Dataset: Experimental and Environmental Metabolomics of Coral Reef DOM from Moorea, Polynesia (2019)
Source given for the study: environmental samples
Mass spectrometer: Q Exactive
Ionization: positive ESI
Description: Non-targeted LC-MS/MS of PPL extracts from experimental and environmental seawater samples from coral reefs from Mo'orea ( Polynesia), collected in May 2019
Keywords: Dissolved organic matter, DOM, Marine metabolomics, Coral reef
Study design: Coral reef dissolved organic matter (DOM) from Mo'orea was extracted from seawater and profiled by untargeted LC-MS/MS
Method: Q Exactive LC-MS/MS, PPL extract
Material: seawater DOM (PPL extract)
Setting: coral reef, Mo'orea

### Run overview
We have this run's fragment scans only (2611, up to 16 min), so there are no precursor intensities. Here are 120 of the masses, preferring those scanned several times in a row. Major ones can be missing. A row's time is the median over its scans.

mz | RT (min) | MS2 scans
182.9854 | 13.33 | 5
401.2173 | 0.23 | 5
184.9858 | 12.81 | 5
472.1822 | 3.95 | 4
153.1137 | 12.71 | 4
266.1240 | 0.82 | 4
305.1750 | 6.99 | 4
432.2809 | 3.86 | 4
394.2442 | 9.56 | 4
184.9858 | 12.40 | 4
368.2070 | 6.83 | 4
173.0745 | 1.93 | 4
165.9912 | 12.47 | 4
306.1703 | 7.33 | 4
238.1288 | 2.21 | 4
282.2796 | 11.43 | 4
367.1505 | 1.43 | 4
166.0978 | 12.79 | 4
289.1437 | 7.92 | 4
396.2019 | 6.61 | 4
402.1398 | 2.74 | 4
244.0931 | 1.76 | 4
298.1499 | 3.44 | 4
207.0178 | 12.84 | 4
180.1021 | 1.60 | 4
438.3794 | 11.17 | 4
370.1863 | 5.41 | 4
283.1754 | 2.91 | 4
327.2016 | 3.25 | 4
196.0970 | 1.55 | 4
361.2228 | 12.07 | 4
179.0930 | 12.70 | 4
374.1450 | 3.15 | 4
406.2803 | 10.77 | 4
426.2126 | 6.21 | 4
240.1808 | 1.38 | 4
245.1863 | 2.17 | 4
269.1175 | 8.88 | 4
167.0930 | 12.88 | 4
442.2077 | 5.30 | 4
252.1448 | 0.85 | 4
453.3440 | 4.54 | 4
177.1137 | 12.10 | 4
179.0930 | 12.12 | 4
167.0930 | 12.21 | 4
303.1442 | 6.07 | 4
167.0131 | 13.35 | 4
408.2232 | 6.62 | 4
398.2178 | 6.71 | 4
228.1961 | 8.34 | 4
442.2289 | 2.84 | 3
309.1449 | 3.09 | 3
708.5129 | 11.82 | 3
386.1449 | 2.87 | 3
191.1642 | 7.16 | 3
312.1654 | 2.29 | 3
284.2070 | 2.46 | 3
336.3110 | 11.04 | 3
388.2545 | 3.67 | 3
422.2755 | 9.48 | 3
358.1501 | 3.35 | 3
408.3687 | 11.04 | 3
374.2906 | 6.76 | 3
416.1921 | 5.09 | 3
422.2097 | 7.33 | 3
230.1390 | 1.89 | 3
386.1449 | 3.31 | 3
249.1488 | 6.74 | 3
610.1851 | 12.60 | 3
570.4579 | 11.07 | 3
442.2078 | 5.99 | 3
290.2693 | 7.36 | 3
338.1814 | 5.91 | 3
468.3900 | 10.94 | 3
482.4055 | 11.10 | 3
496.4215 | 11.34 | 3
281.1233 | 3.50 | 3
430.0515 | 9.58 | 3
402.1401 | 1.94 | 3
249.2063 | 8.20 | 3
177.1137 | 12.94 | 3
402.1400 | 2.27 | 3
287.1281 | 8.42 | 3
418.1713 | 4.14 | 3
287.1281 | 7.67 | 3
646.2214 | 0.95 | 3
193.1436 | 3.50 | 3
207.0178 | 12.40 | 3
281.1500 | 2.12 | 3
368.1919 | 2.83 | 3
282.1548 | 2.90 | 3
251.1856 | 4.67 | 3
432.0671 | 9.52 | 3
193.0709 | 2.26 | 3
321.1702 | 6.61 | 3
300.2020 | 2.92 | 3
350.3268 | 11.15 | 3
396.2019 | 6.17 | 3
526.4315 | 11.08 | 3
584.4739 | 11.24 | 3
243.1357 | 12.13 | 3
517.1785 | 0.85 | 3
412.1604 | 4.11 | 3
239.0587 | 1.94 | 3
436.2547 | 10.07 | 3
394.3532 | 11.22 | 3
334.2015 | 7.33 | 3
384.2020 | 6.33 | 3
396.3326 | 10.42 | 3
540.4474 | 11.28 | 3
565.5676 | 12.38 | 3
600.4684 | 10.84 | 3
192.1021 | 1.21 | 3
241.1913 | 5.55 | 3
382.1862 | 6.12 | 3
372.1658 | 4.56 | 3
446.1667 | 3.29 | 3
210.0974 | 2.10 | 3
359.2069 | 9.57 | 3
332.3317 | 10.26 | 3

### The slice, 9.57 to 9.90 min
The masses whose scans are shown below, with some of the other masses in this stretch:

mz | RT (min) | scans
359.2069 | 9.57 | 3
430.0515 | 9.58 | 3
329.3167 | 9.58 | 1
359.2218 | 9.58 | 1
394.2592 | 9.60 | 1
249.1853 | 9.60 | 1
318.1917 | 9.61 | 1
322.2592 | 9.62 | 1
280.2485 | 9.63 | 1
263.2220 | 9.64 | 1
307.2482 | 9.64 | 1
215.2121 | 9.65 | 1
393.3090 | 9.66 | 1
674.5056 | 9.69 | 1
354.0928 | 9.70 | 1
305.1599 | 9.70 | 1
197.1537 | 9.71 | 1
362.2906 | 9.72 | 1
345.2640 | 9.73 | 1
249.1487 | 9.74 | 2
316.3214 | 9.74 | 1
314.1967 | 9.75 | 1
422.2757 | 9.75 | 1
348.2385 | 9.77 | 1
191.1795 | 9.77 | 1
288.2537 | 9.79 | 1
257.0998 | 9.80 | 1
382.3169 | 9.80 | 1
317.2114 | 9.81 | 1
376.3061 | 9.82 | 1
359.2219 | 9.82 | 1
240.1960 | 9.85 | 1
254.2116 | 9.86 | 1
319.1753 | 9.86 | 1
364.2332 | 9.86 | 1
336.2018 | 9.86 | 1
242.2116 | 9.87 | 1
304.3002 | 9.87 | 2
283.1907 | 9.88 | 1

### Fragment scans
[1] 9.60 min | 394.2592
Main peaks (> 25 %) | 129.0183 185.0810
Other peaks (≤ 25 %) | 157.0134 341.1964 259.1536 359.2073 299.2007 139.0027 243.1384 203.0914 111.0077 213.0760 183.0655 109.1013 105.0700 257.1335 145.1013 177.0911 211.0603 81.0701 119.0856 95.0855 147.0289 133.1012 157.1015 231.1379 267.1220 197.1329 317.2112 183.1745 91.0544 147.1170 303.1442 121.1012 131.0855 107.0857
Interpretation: C22H36NO5+; most likely C22H32O5 as [M+NH4]+. No structure assigned.
Annotated peaks: 299.2007 C20H27O2+; 259.1536 C13H23O5+; 203.0914 C9H15O5+; 185.0810 C9H13O4+; 157.0134 C6H5O5+; 129.0183 C5H5O4+; 111.0077 C5H3O3+

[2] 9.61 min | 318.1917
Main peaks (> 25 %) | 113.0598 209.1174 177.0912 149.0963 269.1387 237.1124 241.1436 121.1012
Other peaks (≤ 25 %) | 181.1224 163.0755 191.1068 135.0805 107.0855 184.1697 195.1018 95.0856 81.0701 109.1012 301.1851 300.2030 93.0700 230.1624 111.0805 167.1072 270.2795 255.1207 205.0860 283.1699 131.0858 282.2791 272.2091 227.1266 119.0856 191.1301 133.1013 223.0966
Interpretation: C15H28NO6+; most likely C15H24O6 as [M+NH4]+. No structure assigned.
Annotated peaks: 269.1387 C14H21O5+; 241.1436 C13H21O4+ loss of C2H7NO2; 237.1124 C13H17O4+; 209.1174 C12H17O3+; 191.1068 C12H15O2+; 184.1697 C11H22NO+; 181.1224 C11H17O2+; 163.0755 C10H11O2+; 149.0963 C10H13O+; 135.0805 C9H11O+; 121.1012 C9H13+; 113.0598 C6H9O2+; 109.1012 C8H13+; 107.0855 C8H11+; 95.0856 C7H11+; 93.0700 C7H9+; 81.0701 C6H9+

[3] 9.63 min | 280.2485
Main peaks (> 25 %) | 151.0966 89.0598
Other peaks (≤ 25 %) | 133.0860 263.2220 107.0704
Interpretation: C14H34NO4+; most likely C14H30O4 as [M+NH4]+. No structure assigned. Likely class: Organooxygen compounds.
Annotated peaks: 263.2220 C14H31O4+ loss of NH3; 151.0966 C6H15O4+; 107.0704 C4H11O3+
Ranked candidates for C14H30O4 [M+NH4]+: 2-[2-(2-octoxyethoxy)ethoxy]ethanol, CCCCCCCCOCCOCCOCCO: 0.43; none of these: 0.57

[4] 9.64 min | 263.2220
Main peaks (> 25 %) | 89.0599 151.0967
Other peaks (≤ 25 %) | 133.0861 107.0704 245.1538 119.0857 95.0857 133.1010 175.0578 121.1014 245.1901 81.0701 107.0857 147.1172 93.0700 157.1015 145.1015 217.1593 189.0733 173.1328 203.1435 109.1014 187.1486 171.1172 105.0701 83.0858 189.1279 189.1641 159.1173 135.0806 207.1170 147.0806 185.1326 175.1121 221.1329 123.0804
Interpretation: Appears at about the same time as scan 3, and the two masses fit one molecule, C14H30O4, as [M+NH4]+ there and [M+H]+ here. [M+H]+ of C14H30O4; a weak lead is 2-[2-(2-octoxyethoxy)ethoxy]ethanol, CCCCCCCCOCCOCCOCCO or something close to it.
Annotated peaks: 151.0967 C6H15O4+; 107.0704 C4H11O3+
Ranked candidates for C14H30O4 [M+H]+: 2-[2-(2-octoxyethoxy)ethoxy]ethanol, CCCCCCCCOCCOCCOCCO: 0.14; none of these: 0.86

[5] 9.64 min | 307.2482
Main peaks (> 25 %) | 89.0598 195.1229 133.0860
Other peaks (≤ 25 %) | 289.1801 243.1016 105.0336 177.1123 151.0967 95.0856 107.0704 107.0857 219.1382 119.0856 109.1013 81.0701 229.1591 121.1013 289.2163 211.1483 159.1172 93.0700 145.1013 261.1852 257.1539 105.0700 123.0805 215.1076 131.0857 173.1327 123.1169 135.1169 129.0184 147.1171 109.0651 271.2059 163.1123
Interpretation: C16H35O5+; most likely C16H34O5 as [M+H]+. No structure assigned.
Annotated peaks: 195.1229 C8H19O5+; 177.1123 C8H17O4+; 159.1172 C12H15+; 151.0967 C6H15O4+; 145.1013 C11H13+; 135.1169 C10H15+; 133.0860 C6H13O3+; 131.0857 C10H11+; 123.1169 C9H15+; 123.0805 C8H11O+; 121.1013 C9H13+; 119.0856 C9H11+; 109.1013 C8H13+; 107.0857 C8H11+; 107.0704 C4H11O3+; 105.0700 C8H9+; 95.0856 C7H11+; 93.0700 C7H9+; 89.0598 C4H9O2+; 81.0701 C6H9+
Ranked candidates for C16H34O5 [M+H]+: CCCCCCCCOCCOCCOCCOCCO: 0.28; none of these: 0.72

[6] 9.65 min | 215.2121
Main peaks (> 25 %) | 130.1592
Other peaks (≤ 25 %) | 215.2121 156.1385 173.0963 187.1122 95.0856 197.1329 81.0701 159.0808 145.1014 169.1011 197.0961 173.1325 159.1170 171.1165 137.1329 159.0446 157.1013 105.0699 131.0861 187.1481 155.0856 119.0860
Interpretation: C12H27N2O+; most likely C12H26N2O as [M+H]+. No structure assigned.
Annotated peaks: 215.2121 C12H27N2O+ (precursor); 156.1385 C9H18NO+ loss of C3H9N; 130.1592 C8H20N+ loss of C4H7NO

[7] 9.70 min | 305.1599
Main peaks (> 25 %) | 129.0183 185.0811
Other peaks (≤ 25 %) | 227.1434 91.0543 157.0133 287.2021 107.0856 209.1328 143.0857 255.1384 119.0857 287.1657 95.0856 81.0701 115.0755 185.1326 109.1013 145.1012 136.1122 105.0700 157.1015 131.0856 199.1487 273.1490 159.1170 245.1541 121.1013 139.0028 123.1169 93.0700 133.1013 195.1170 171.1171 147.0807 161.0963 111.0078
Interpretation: C14H25O7+; most likely C14H24O7 as [M+H]+. No structure assigned. Likely class: Carboxylic acids and derivatives.
Annotated peaks: 185.0811 C9H13O4+; 171.1171 C13H15+; 159.1170 C12H15+; 157.1015 C12H13+; 157.0133 C6H5O5+; 145.1012 C11H13+; 143.0857 C11H11+; 133.1013 C10H13+; 131.0856 C10H11+; 129.0183 C5H5O4+; 123.1169 C9H15+; 121.1013 C9H13+; 119.0857 C9H11+; 115.0755 C6H11O2+; 109.1013 C8H13+; 107.0856 C8H11+; 105.0700 C8H9+; 95.0856 C7H11+; 93.0700 C7H9+; 91.0543 C7H7+; 81.0701 C6H9+

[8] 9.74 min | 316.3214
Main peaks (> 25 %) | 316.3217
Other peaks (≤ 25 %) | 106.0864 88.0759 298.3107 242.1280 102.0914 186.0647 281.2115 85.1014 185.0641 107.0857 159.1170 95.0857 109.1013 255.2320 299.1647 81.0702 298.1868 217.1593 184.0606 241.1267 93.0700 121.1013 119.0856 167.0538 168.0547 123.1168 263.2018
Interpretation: Composition C19H42NO2+; not identified further.
Annotated peaks: 316.3217 C19H42NO2+ (precursor); 298.3107 C19H40NO+ loss of H2O; 123.1168 C9H15+; 121.1013 C9H13+; 109.1013 C8H13+; 107.0857 C8H11+; 95.0857 C7H11+; 93.0700 C7H9+; 85.1014 C6H13+; 81.0702 C6H9+

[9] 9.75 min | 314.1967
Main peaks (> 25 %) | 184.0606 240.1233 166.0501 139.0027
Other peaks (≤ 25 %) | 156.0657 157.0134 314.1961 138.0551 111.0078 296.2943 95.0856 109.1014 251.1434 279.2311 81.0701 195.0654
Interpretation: Composition C16H28NO5+; not identified further.
Annotated peaks: 314.1961 C16H28NO5+ (precursor); 240.1233 C12H18NO4+ loss of C4H10O; 184.0606 C8H10NO4+; 166.0501 C8H8NO3+; 157.0134 C6H5O5+; 156.0657 C7H10NO3+

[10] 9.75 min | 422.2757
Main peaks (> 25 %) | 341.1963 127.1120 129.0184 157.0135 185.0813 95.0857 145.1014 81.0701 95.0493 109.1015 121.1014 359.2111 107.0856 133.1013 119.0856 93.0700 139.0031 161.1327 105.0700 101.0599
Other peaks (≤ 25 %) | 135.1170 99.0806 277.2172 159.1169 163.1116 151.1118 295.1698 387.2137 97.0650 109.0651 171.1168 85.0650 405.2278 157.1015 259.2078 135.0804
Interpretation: C20H40NO8+; most likely C20H36O8 as [M+NH4]+. No structure assigned. This scan alone may not settle the call.
Annotated peaks: 341.1963 C18H29O6+; 277.2172 C18H29O2+; 185.0813 C9H13O4+; 171.1168 C13H15+; 163.1116 C11H15O+; 161.1327 C12H17+; 159.1169 C12H15+; 157.1015 C12H13+; 157.0135 C6H5O5+; 151.1118 C10H15O+; 145.1014 C11H13+; 135.1170 C10H15+; 135.0804 C9H11O+; 133.1013 C10H13+; 129.0184 C5H5O4+; 127.1120 C8H15O+; 121.1014 C9H13+; 119.0856 C9H11+; 109.1015 C8H13+; 109.0651 C7H9O+; 107.0856 C8H11+; 105.0700 C8H9+; 101.0599 C5H9O2+; 99.0806 C6H11O+; 97.0650 C6H9O+; 95.0857 C7H11+; 95.0493 C6H7O+; 93.0700 C7H9+; 85.0650 C5H9O+; 81.0701 C6H9+

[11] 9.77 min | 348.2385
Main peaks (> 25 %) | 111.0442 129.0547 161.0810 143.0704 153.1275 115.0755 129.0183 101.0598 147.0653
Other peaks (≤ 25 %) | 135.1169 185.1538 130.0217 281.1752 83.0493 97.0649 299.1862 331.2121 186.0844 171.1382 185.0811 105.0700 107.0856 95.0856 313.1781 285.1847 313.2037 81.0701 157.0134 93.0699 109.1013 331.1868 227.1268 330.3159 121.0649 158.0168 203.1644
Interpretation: C17H34NO6+; most likely C17H30O6 as [M+NH4]+. No structure assigned. Likely class: Fatty Acyls.
Annotated peaks: 331.2121 C17H31O6+ loss of NH3; 299.1862 C16H27O5+; 281.1752 C16H25O4+; 185.1538 C11H21O2+; 185.0811 C9H13O4+; 171.1382 C10H19O2+; 161.0810 C7H13O4+; 157.0134 C6H5O5+; 153.1275 C10H17O+; 147.0653 C6H11O4+; 143.0704 C7H11O3+; 135.1169 C10H15+; 129.0547 C6H9O3+; 129.0183 C5H5O4+; 115.0755 C6H11O2+; 111.0442 C6H7O2+; 109.1013 C8H13+; 107.0856 C8H11+; 105.0700 C8H9+; 101.0598 C5H9O2+; 97.0649 C6H9O+; 95.0856 C7H11+; 93.0699 C7H9+; 83.0493 C5H7O+; 81.0701 C6H9+

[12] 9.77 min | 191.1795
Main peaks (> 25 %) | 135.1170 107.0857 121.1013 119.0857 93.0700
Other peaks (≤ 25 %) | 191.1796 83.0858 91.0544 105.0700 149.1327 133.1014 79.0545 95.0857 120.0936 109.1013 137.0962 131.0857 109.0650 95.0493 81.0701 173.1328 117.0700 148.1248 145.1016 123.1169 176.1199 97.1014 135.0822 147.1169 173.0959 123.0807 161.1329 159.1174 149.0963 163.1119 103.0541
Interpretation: Composition C14H23+; not identified further.
Annotated peaks: 191.1796 C14H23+ (precursor); 149.1327 C11H17+ loss of C3H6; 135.1170 C10H15+ loss of C4H8; 133.1014 C10H13+ loss of C4H10; 121.1013 C9H13+ loss of C5H10; 119.0857 C9H11+ loss of C5H12; 109.1013 C8H13+ loss of C6H10; 107.0857 C8H11+ loss of C6H12; 105.0700 C8H9+ loss of C6H14; 95.0857 C7H11+ loss of C7H12; 93.0700 C7H9+ loss of C7H14; 91.0544 C7H7+; 83.0858 C6H11+; 79.0545 C6H7+

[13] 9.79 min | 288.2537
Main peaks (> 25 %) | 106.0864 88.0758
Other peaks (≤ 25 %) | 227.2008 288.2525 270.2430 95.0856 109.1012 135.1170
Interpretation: Lauryl diethanolamide, CCCCCCCCCCCC(=O)N(CCO)CCO or a close isomer (C16H33NO3, [M+H]+). Likely class: Fatty Acyls.
Annotated peaks: 288.2525 C16H34NO3+ (precursor); 227.2008 C14H27O2+ loss of C2H7NO; 106.0864 C4H12NO2+; 88.0758 C4H10NO+
Ranked candidates for C16H33NO3 [M+H]+: Lauryl diethanolamide, CCCCCCCCCCCC(=O)N(CCO)CCO: 0.10; none of these: 0.90

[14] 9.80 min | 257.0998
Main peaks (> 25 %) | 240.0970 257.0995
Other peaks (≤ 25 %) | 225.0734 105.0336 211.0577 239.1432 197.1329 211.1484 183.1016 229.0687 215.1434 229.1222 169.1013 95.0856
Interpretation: C16H17OS+; most likely C16H16OS as [M+H]+. No structure assigned.
Annotated peaks: 257.0995 C16H17OS+ (precursor); 240.0970 C16H16S+•; 225.0734 C15H13S+ loss of CH4O; 211.0577 C14H11S+ loss of C2H6O; 105.0336 C7H5O+
Ranked candidates for C16H16OS [M+H]+: 3-ethyl-8-methyl-6H-benzo[c]thiochromene 5-oxide, CCc1ccc2c(c1)S(=O)Cc1cc(C)ccc1-2: 0.04; 2,9,9-trimethylthioxanthene 10-oxide, Cc1ccc2c(c1)C(C)(C)c1ccccc1S2=O: 0.03; CCc1ccc2c(c1)S(=O)c1cc(CC)ccc1-2 (in silico): 0.03; none of these: 0.90

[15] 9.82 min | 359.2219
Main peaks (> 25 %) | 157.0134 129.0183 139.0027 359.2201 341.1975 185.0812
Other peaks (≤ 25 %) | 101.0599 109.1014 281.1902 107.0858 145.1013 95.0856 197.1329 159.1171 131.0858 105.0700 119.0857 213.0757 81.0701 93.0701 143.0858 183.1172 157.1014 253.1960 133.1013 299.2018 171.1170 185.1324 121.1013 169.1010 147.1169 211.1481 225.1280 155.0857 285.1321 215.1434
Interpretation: Composition C22H31O4+; not identified further.
Annotated peaks: 359.2201 C22H31O4+ (precursor); 299.2018 C20H27O2+ loss of C2H4O2; 281.1902 C20H25O+ loss of C2H6O3; 253.1960 C19H25+; 225.1280 C16H17O+; 215.1434 C15H19O+; 211.1481 C16H19+; 197.1329 C15H17+; 185.1324 C14H17+; 185.0812 C9H13O4+; 183.1172 C14H15+; 171.1170 C13H15+; 169.1010 C13H13+; 159.1171 C12H15+; 157.1014 C12H13+; 155.0857 C12H11+; 147.1169 C11H15+; 145.1013 C11H13+; 143.0858 C11H11+; 133.1013 C10H13+; 131.0858 C10H11+; 129.0183 C5H5O4+; 121.1013 C9H13+; 119.0857 C9H11+; 109.1014 C8H13+; 107.0858 C8H11+; 105.0700 C8H9+; 101.0599 C5H9O2+; 95.0856 C7H11+; 93.0701 C7H9+; 81.0701 C6H9+

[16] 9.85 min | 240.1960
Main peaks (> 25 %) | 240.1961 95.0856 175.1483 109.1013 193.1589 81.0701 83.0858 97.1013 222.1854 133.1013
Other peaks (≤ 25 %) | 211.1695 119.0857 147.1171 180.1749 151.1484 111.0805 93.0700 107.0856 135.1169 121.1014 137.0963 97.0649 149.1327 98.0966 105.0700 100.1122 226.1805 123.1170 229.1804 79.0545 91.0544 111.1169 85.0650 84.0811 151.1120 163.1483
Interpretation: Composition C14H26NO2+; not identified further.
Annotated peaks: 240.1961 C14H26NO2+ (precursor); 226.1805 C13H24NO2+ loss of CH2; 222.1854 C14H24NO+ loss of H2O; 211.1695 C13H23O2+ loss of CH3N; 193.1589 C13H21O+ loss of CH5NO; 180.1749 C12H22N+ loss of C2H4O2; 175.1483 C13H19+; 163.1483 C12H19+ loss of C2H7NO2; 151.1484 C11H19+ loss of C3H7NO2; 151.1120 C10H15O+ loss of C4H11NO; 149.1327 C11H17+ loss of C3H9NO2; 147.1171 C11H15+; 137.0963 C9H13O+; 135.1169 C10H15+; 123.1170 C9H15+; 121.1014 C9H13+; 119.0857 C9H11+; 111.1169 C8H15+; 111.0805 C7H11O+; 109.1013 C8H13+; 107.0856 C8H11+; 105.0700 C8H9+; 100.1122 C6H14N+; 98.0966 C6H12N+; 97.1013 C7H13+; 97.0649 C6H9O+; 95.0856 C7H11+; 93.0700 C7H9+; 91.0544 C7H7+; 85.0650 C5H9O+; 84.0811 C5H10N+; 83.0858 C6H11+; 81.0701 C6H9+; 79.0545 C6H7+

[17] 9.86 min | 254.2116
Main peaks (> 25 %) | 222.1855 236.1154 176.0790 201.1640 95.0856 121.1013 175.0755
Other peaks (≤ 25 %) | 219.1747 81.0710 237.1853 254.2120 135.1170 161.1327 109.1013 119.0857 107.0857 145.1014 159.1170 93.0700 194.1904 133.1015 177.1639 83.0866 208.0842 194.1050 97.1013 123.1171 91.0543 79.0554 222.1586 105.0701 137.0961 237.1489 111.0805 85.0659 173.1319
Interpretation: Composition C15H28NO2+; not identified further.
Annotated peaks: 254.2120 C15H28NO2+ (precursor); 237.1853 C15H25O2+ loss of NH3; 222.1855 C14H24NO+ loss of CH4O; 219.1747 C15H23O+ loss of H2O + NH3; 201.1640 C15H21+ loss of 2 H2O + NH3; 194.1904 C13H24N+ loss of C2H4O2; 177.1639 C13H21+ loss of C2H7NO2; 173.1319 C13H17+; 161.1327 C12H17+; 159.1170 C12H15+; 137.0961 C9H13O+; 135.1170 C10H15+; 133.1015 C10H13+; 123.1171 C9H15+; 121.1013 C9H13+; 119.0857 C9H11+; 111.0805 C7H11O+; 109.1013 C8H13+; 107.0857 C8H11+; 105.0701 C8H9+; 97.1013 C7H13+; 95.0856 C7H11+; 93.0700 C7H9+; 91.0543 C7H7+; 85.0659 C5H9O+; 83.0866 C6H11+

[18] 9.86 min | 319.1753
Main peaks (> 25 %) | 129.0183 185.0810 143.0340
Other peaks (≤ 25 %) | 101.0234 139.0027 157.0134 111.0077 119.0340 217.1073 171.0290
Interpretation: C15H27O7+; most likely C15H26O7 as [M+H]+. No structure assigned. Likely class: Carboxylic acids and derivatives.
Annotated peaks: 185.0810 C9H13O4+; 157.0134 C6H5O5+; 143.0340 C6H7O4+; 129.0183 C5H5O4+; 111.0077 C5H3O3+; 101.0234 C4H5O3+
Ranked candidates for C15H26O7 [M+H]+: CCCCOC(=O)CC(O)(CC(=O)OCCCC)C(=O)OC (in silico): 0.12; CCCCOC(=O)CC(O)(CC(=O)OC)C(=O)OCCCC (in silico): 0.07; CCCCOC(CC(=O)OC)(CC(=O)OCCC)C(=O)OC: 0.03; none of these: 0.78

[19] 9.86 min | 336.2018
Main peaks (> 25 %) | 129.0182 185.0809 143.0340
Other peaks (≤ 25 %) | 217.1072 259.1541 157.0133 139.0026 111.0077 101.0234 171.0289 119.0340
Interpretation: Comes out with scan 18, and together they fit one molecule, C15H26O7, as [M+H]+ there and [M+NH4]+ here. The ion is then C15H30NO7+.
Annotated peaks: 259.1541 C13H23O5+ loss of C2H7NO2; 217.1072 C10H17O5+; 157.0133 C6H5O5+; 143.0340 C6H7O4+; 129.0182 C5H5O4+
Ranked candidates for C15H26O7 [M+NH4]+: CCCCOC(=O)CC(O)(CC(=O)OCCCC)C(=O)OC (in silico): 0.08; CCCCOC(=O)CC(O)(CC(=O)OC)C(=O)OCCCC (in silico): 0.04; none of these: 0.88

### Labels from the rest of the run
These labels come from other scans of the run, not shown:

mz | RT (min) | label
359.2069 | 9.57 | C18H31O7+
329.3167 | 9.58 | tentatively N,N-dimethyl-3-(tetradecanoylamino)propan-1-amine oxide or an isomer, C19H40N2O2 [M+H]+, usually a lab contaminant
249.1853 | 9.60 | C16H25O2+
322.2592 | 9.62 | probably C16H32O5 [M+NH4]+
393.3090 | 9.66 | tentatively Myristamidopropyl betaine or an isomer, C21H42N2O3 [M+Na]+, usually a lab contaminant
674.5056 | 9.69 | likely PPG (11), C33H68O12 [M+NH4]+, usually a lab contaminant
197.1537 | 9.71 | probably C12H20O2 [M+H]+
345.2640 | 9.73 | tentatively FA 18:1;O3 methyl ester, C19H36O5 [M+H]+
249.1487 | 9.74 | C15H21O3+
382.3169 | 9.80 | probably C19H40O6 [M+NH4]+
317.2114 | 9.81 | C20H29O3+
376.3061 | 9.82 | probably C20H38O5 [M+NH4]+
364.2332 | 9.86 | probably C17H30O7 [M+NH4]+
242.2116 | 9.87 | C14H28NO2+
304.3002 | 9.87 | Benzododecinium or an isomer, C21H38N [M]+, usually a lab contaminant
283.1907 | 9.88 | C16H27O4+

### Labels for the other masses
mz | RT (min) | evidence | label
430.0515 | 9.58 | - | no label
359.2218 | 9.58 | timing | probably [M+H-H2O]+ of the molecule that gives 394.2592 (C22H32O5)
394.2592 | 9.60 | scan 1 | probably C22H32O5 [M+NH4]+
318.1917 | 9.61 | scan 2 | probably C15H24O6 [M+NH4]+
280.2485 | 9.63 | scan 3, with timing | probably [M+NH4]+ of the molecule that gives 263.2220 (tentatively 2-[2-(2-octoxyethoxy)ethoxy]ethanol or an isomer), usually a lab contaminant
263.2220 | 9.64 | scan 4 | tentatively 2-[2-(2-octoxyethoxy)ethoxy]ethanol or an isomer, C14H30O4 [M+H]+, usually a lab contaminant
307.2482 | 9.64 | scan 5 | probably C16H34O5 [M+H]+
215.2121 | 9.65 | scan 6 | probably C12H26N2O [M+H]+
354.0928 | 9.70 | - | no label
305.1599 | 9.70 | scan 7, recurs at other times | probably C14H24O7 [M+H]+ (perhaps background, or a peak's tail)
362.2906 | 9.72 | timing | probably [M+NH4]+ of the molecule that gives 345.2640 (tentatively FA 18:1;O3 methyl ester)
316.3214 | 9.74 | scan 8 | C19H42NO2+
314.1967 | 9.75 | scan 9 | C16H28NO5+
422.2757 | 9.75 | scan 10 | probably C20H36O8 [M+NH4]+
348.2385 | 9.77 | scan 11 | probably C17H30O6 [M+NH4]+
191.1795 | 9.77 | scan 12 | C14H23+
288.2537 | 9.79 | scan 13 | Lauryl diethanolamide or an isomer, C16H33NO3 [M+H]+, usually a lab contaminant
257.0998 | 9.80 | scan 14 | probably C16H16OS [M+H]+
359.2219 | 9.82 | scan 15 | C22H31O4+
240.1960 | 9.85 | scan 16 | C14H26NO2+
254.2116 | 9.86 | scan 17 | C15H28NO2+
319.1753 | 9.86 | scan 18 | probably C15H26O7 [M+H]+
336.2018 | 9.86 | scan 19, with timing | probably [M+NH4]+ of the molecule that gives 319.1753 (C15H26O7)

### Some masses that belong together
- At 9.60 min, 2 masses probably come from one molecule, C22H32O5: 394.2592 [M+NH4]+ and 359.2218 [M+H-H2O]+.
- At 9.64 min, 2 masses probably come from one molecule, tentatively 2-[2-(2-octoxyethoxy)ethoxy]ethanol or an isomer (C14H30O4), usually a lab contaminant: 263.2220 [M+H]+ and 280.2485 [M+NH4]+.
- At 9.73 min, 2 masses probably come from one molecule, tentatively FA 18:1;O3 methyl ester (C19H36O5): 345.2640 [M+H]+ and 362.2906 [M+NH4]+.
- At 9.86 min, 2 masses probably come from one molecule, C15H26O7: 319.1753 [M+H]+ and 336.2018 [M+NH4]+.